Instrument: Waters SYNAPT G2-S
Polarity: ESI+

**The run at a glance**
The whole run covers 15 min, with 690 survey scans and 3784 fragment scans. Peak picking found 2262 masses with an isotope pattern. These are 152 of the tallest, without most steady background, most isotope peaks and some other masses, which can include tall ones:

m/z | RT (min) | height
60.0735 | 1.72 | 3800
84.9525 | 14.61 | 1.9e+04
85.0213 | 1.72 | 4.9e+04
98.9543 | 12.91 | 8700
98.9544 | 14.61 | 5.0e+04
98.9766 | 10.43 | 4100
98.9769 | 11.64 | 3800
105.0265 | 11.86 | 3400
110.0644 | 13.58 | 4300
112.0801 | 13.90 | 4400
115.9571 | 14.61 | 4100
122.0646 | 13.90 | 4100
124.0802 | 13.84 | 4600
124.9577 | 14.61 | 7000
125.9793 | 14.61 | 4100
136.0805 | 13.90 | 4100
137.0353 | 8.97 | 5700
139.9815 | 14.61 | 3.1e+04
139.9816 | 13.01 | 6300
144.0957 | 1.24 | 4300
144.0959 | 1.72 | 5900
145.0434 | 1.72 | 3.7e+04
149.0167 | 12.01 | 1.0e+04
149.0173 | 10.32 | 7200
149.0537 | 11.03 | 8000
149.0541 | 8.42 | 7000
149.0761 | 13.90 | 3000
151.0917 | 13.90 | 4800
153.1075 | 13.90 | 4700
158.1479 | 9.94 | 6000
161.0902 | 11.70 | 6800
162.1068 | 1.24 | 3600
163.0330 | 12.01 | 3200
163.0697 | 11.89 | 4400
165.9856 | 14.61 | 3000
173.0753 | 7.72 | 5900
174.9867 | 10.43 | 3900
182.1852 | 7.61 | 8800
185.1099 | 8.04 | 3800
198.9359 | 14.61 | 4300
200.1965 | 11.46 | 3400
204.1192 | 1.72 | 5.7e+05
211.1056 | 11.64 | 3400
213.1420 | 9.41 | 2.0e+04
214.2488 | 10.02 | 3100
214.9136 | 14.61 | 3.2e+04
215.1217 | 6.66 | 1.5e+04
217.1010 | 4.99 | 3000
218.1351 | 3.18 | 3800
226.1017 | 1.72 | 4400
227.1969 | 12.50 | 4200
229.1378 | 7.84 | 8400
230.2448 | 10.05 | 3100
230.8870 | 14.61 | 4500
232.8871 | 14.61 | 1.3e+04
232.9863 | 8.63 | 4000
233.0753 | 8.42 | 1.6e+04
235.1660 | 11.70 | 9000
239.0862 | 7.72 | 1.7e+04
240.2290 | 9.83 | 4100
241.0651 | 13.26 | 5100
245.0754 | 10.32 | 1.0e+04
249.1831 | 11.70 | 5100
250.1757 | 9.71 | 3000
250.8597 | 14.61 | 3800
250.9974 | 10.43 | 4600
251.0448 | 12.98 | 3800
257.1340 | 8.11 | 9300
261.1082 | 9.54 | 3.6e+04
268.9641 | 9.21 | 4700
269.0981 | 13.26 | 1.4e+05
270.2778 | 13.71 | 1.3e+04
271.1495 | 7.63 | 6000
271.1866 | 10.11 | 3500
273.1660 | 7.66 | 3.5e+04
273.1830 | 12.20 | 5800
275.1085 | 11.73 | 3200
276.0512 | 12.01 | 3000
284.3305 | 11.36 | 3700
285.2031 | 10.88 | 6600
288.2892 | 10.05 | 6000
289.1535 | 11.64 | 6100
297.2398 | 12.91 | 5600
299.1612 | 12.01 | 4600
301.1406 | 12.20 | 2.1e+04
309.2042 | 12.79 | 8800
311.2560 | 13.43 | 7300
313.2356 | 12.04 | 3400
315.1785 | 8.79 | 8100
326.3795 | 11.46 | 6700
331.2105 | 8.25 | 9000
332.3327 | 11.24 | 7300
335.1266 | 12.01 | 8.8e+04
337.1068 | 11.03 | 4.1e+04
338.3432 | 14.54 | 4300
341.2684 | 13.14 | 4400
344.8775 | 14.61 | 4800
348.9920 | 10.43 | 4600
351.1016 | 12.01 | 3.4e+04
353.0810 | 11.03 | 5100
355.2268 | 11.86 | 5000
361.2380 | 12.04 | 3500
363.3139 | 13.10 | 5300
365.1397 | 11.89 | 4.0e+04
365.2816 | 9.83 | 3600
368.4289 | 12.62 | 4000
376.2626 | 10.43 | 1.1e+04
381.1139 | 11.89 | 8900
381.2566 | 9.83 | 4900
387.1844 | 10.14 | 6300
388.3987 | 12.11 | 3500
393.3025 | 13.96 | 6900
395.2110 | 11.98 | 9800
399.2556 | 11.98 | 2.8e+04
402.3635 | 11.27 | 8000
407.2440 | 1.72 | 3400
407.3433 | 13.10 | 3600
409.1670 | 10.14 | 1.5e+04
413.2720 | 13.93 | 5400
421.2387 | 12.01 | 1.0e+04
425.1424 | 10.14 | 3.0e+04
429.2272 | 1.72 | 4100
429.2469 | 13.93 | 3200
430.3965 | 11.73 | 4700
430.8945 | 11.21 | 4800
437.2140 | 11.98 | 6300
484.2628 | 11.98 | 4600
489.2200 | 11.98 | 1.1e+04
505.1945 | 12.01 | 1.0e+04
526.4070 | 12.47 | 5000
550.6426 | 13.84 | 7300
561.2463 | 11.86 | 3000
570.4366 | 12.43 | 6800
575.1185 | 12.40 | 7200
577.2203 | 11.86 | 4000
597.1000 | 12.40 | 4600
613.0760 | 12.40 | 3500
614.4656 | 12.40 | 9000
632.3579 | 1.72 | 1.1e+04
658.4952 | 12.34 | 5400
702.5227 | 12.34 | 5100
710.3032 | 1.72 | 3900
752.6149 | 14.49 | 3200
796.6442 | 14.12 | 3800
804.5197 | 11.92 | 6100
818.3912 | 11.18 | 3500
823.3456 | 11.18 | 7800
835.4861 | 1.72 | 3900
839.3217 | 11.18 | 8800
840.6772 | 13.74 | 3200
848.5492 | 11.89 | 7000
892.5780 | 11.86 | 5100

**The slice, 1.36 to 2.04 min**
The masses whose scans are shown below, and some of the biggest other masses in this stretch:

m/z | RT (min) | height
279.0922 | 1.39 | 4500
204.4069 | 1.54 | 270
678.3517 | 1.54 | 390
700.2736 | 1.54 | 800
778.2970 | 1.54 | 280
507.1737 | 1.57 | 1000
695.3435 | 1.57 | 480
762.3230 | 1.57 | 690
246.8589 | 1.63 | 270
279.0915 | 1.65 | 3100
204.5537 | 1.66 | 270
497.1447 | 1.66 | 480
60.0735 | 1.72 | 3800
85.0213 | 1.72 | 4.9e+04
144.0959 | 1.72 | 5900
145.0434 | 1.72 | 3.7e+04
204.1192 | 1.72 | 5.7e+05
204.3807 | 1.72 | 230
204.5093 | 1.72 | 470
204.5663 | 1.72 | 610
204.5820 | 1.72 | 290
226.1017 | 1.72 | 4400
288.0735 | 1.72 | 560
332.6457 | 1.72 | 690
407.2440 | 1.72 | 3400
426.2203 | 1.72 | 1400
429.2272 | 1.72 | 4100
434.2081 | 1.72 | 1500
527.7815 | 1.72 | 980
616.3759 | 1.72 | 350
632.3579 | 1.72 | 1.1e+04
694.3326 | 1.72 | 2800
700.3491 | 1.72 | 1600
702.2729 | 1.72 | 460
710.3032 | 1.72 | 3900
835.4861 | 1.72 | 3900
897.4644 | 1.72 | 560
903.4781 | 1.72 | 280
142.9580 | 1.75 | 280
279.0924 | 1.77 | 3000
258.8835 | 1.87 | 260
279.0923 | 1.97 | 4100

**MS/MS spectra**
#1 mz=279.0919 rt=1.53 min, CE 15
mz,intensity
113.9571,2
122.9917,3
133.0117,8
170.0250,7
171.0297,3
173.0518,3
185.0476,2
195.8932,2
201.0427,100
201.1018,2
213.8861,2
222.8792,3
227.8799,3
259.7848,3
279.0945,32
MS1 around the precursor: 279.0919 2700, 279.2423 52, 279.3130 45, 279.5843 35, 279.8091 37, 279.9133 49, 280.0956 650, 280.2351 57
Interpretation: [M+H]+ of C18H15OP, probably Triphenylphosphine oxide, O=P(c1ccccc1)(c1ccccc1)c1ccccc1. Some main peaks are unassigned, so the spectrum may be mixed.

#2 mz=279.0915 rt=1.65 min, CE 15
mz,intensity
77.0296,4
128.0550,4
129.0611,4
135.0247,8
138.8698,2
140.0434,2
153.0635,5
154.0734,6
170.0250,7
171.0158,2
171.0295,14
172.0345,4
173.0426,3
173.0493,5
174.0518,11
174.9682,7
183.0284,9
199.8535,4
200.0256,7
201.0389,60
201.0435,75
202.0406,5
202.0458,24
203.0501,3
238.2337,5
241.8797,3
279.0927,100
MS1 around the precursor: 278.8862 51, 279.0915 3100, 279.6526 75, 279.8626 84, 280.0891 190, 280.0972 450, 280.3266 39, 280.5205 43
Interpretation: Ion formula C18H16OP+; adduct and structure open. A better scan would help confirm this.

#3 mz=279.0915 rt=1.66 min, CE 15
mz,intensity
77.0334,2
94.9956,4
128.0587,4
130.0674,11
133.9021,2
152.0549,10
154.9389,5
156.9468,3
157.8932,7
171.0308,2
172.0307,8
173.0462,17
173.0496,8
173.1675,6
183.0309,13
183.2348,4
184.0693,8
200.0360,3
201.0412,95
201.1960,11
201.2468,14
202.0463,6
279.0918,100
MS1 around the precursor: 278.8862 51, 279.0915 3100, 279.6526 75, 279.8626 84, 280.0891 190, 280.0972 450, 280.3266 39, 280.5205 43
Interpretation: Best structure, with high confidence: Triphenylphosphine oxide, O=P(c1ccccc1)(c1ccccc1)c1ccccc1 (C18H15OP, [M+H]+). Some main peaks are unassigned, so the spectrum may be mixed.

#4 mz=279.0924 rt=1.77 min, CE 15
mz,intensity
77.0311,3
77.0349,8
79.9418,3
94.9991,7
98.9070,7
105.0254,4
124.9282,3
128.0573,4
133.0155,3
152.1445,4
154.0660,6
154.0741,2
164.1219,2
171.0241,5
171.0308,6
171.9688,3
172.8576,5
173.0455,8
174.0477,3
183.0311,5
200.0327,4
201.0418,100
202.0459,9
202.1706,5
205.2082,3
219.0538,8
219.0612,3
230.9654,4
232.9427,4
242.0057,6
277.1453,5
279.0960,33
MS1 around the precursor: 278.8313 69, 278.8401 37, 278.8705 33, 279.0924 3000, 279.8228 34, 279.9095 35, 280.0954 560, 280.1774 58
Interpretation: Tentatively Triphenylphosphine oxide, O=P(c1ccccc1)(c1ccccc1)c1ccccc1 (C18H15OP, [M+H]+). Some main peaks are unassigned, so the spectrum may be mixed.

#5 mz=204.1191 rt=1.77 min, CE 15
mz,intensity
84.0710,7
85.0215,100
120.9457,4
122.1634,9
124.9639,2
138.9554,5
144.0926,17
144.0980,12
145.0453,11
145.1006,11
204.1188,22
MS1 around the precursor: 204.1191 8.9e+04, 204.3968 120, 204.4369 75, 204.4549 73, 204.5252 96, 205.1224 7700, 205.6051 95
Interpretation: Mass differences fit C3H9N to 145.0453, C2H4O2 to 144.0980. No confident formula. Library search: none.

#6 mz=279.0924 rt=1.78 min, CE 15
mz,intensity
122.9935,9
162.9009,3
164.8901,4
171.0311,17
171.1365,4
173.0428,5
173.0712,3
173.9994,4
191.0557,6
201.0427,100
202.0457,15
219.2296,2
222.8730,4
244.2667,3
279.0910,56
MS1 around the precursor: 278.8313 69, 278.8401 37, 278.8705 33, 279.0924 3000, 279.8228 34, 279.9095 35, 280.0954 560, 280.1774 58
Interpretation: [M+H]+ of C18H15OP, probably Triphenylphosphine oxide, O=P(c1ccccc1)(c1ccccc1)c1ccccc1. Some main peaks are unassigned, so the spectrum may be mixed.

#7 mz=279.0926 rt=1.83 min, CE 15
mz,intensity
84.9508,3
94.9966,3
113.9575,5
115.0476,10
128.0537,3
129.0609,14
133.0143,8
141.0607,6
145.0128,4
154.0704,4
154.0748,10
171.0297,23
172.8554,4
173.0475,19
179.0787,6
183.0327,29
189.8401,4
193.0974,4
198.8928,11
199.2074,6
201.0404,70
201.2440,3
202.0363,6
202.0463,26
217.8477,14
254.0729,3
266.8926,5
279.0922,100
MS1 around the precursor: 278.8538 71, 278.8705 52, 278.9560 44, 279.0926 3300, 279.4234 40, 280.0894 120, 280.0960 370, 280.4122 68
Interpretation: Ion formula C18H16OP+; adduct and structure open. Some main peaks are unassigned, so the spectrum may be mixed.

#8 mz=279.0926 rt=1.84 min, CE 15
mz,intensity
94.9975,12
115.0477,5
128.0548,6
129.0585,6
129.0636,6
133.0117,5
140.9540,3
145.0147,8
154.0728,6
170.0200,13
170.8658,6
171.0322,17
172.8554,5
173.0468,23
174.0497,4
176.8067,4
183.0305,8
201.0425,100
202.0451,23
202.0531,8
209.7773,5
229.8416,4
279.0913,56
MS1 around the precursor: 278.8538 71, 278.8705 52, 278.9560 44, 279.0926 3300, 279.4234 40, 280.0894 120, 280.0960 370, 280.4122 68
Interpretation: Ion formula C18H16OP+; adduct and structure open. A better scan would help confirm this. Some main peaks are unassigned, so the spectrum may be mixed.

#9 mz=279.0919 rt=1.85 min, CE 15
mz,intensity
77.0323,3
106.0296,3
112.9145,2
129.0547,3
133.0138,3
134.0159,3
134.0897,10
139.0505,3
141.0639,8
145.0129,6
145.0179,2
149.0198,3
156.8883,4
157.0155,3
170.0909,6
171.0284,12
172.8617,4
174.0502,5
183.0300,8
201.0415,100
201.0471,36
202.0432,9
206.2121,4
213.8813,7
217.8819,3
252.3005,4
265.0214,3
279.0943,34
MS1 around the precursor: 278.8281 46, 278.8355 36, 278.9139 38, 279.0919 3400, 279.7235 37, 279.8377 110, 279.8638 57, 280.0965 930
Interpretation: Ion formula C18H16OP+; adduct and structure open. A better scan would help confirm this. Some main peaks are unassigned, so the spectrum may be mixed.

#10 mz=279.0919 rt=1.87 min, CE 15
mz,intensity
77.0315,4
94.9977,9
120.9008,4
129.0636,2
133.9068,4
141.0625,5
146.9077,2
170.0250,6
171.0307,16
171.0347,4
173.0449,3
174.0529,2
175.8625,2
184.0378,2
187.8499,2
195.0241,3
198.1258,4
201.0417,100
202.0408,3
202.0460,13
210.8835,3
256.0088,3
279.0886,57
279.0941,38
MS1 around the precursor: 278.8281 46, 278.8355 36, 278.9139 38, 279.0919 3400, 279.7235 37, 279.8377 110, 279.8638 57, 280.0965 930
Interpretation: Ion formula C18H16OP+; adduct and structure open. A better scan would help confirm this. Some main peaks are unassigned, so the spectrum may be mixed.

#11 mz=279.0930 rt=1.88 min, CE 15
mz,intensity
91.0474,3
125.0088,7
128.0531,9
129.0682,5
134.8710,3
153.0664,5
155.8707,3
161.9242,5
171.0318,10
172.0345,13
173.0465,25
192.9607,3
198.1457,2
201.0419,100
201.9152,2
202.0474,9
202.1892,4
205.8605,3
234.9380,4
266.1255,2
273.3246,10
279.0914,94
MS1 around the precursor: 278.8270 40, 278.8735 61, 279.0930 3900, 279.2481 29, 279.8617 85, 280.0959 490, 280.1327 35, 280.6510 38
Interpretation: [M+H]+ of C18H15OP, probably Triphenylphosphine oxide, O=P(c1ccccc1)(c1ccccc1)c1ccccc1. Some main peaks are unassigned, so the spectrum may be mixed.

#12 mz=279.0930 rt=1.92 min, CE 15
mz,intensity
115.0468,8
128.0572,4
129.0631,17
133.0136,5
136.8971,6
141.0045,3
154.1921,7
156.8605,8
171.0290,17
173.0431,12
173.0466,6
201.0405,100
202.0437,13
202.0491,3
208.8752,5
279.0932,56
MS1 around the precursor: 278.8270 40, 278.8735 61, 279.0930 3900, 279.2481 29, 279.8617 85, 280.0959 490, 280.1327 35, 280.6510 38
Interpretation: Ion formula C18H16OP+; adduct and structure open. A better scan would help confirm this. Some main peaks are unassigned, so the spectrum may be mixed.

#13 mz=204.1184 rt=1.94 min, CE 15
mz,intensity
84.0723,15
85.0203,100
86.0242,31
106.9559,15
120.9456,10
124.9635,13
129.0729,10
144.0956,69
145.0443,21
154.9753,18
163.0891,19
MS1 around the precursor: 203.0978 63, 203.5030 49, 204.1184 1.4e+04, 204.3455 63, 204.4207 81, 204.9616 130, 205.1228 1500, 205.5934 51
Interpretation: Mass differences fit C3H9N to 145.0443, C2H4O2 to 144.0956. No confident formula. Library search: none.

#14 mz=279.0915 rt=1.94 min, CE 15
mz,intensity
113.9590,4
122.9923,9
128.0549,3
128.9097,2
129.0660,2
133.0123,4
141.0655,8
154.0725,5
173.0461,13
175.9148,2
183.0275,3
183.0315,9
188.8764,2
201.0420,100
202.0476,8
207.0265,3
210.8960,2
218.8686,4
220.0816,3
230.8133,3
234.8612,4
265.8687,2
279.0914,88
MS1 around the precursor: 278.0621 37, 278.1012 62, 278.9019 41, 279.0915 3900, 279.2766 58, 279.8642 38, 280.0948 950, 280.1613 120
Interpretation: Tentatively Triphenylphosphine oxide, O=P(c1ccccc1)(c1ccccc1)c1ccccc1 (C18H15OP, [M+H]+). Some main peaks are unassigned, so the spectrum may be mixed.

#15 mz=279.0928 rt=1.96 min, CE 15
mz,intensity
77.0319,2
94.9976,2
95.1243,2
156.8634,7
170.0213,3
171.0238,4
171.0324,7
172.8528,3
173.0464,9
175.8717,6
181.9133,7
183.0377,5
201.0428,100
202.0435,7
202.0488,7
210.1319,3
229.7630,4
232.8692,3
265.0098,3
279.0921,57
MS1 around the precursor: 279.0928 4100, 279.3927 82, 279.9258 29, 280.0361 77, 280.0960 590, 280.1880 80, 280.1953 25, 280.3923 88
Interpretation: [M+H]+ of C18H15OP, probably Triphenylphosphine oxide, O=P(c1ccccc1)(c1ccccc1)c1ccccc1. Some main peaks are unassigned, so the spectrum may be mixed.

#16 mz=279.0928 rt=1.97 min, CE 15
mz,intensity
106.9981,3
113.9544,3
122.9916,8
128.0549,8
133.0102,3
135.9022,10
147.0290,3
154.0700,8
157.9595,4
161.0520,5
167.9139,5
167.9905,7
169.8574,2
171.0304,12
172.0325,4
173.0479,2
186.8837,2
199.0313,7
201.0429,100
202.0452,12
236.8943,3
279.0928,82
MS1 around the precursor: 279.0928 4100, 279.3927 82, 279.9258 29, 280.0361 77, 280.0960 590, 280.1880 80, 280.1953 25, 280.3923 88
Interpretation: [M+H]+ of C18H15OP, probably Triphenylphosphine oxide, O=P(c1ccccc1)(c1ccccc1)c1ccccc1. Some main peaks are unassigned, so the spectrum may be mixed.

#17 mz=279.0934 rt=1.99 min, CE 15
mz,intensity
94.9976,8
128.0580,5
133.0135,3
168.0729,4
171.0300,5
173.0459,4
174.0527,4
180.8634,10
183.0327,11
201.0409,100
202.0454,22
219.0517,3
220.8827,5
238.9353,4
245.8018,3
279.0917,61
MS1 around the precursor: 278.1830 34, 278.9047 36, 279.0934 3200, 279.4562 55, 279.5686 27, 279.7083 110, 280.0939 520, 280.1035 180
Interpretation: [M+H]+ of C18H15OP, probably Triphenylphosphine oxide, O=P(c1ccccc1)(c1ccccc1)c1ccccc1. Some main peaks are unassigned, so the spectrum may be mixed.

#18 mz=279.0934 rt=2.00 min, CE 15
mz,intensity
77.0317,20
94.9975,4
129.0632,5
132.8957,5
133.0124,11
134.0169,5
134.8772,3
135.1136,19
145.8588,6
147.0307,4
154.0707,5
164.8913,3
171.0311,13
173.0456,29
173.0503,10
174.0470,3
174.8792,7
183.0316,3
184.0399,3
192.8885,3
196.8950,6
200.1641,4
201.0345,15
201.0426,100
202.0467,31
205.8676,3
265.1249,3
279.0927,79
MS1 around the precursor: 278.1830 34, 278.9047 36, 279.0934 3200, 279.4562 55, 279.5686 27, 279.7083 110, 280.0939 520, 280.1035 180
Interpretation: Ion formula C18H16OP+; adduct and structure open. A better scan would help confirm this. Some main peaks are unassigned, so the spectrum may be mixed.

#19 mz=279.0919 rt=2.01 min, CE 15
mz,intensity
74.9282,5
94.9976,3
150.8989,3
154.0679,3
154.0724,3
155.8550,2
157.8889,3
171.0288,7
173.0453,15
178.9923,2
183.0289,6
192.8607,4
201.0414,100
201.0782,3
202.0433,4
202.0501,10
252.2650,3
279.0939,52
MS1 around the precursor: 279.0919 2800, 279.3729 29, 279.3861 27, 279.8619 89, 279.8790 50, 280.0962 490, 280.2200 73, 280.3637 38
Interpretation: [M+H]+ of C18H15OP, probably Triphenylphosphine oxide, O=P(c1ccccc1)(c1ccccc1)c1ccccc1. Some main peaks are unassigned, so the spectrum may be mixed.

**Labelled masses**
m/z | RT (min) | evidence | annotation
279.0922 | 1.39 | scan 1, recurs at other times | likely Triphenylphosphine oxide, C18H15OP [M+H]+ (the spectrum may be mixed), usually a lab contaminant (perhaps background, or a peak's tail)
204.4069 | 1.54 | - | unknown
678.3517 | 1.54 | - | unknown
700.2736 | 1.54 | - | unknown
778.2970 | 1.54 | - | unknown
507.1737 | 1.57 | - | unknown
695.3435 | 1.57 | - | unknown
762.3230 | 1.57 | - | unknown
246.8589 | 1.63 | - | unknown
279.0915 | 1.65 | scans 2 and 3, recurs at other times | likely Triphenylphosphine oxide, C18H15OP [M+H]+ (the spectrum may be mixed), usually a lab contaminant (perhaps background, or a peak's tail)
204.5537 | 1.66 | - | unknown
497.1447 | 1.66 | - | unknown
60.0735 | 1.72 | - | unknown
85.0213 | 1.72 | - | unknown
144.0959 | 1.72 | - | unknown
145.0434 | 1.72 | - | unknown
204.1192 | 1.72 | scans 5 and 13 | unknown
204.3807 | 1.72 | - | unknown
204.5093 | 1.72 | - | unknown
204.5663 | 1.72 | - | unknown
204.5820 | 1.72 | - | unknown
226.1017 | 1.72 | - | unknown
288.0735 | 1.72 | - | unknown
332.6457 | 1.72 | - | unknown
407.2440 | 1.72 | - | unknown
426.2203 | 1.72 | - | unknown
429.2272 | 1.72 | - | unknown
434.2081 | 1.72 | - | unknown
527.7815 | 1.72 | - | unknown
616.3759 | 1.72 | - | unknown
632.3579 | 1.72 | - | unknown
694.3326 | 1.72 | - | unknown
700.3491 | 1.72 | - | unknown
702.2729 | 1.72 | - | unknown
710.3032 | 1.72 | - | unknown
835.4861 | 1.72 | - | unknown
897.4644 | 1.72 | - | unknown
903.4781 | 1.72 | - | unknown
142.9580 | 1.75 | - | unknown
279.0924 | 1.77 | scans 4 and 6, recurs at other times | likely Triphenylphosphine oxide, C18H15OP [M+H]+ (the spectrum may be mixed), usually a lab contaminant (perhaps background, or a peak's tail)
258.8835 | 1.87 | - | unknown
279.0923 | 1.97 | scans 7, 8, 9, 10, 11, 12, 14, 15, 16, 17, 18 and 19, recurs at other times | likely Triphenylphosphine oxide, C18H15OP [M+H]+ (the spectrum may be mixed), usually a lab contaminant (perhaps background, or a peak's tail)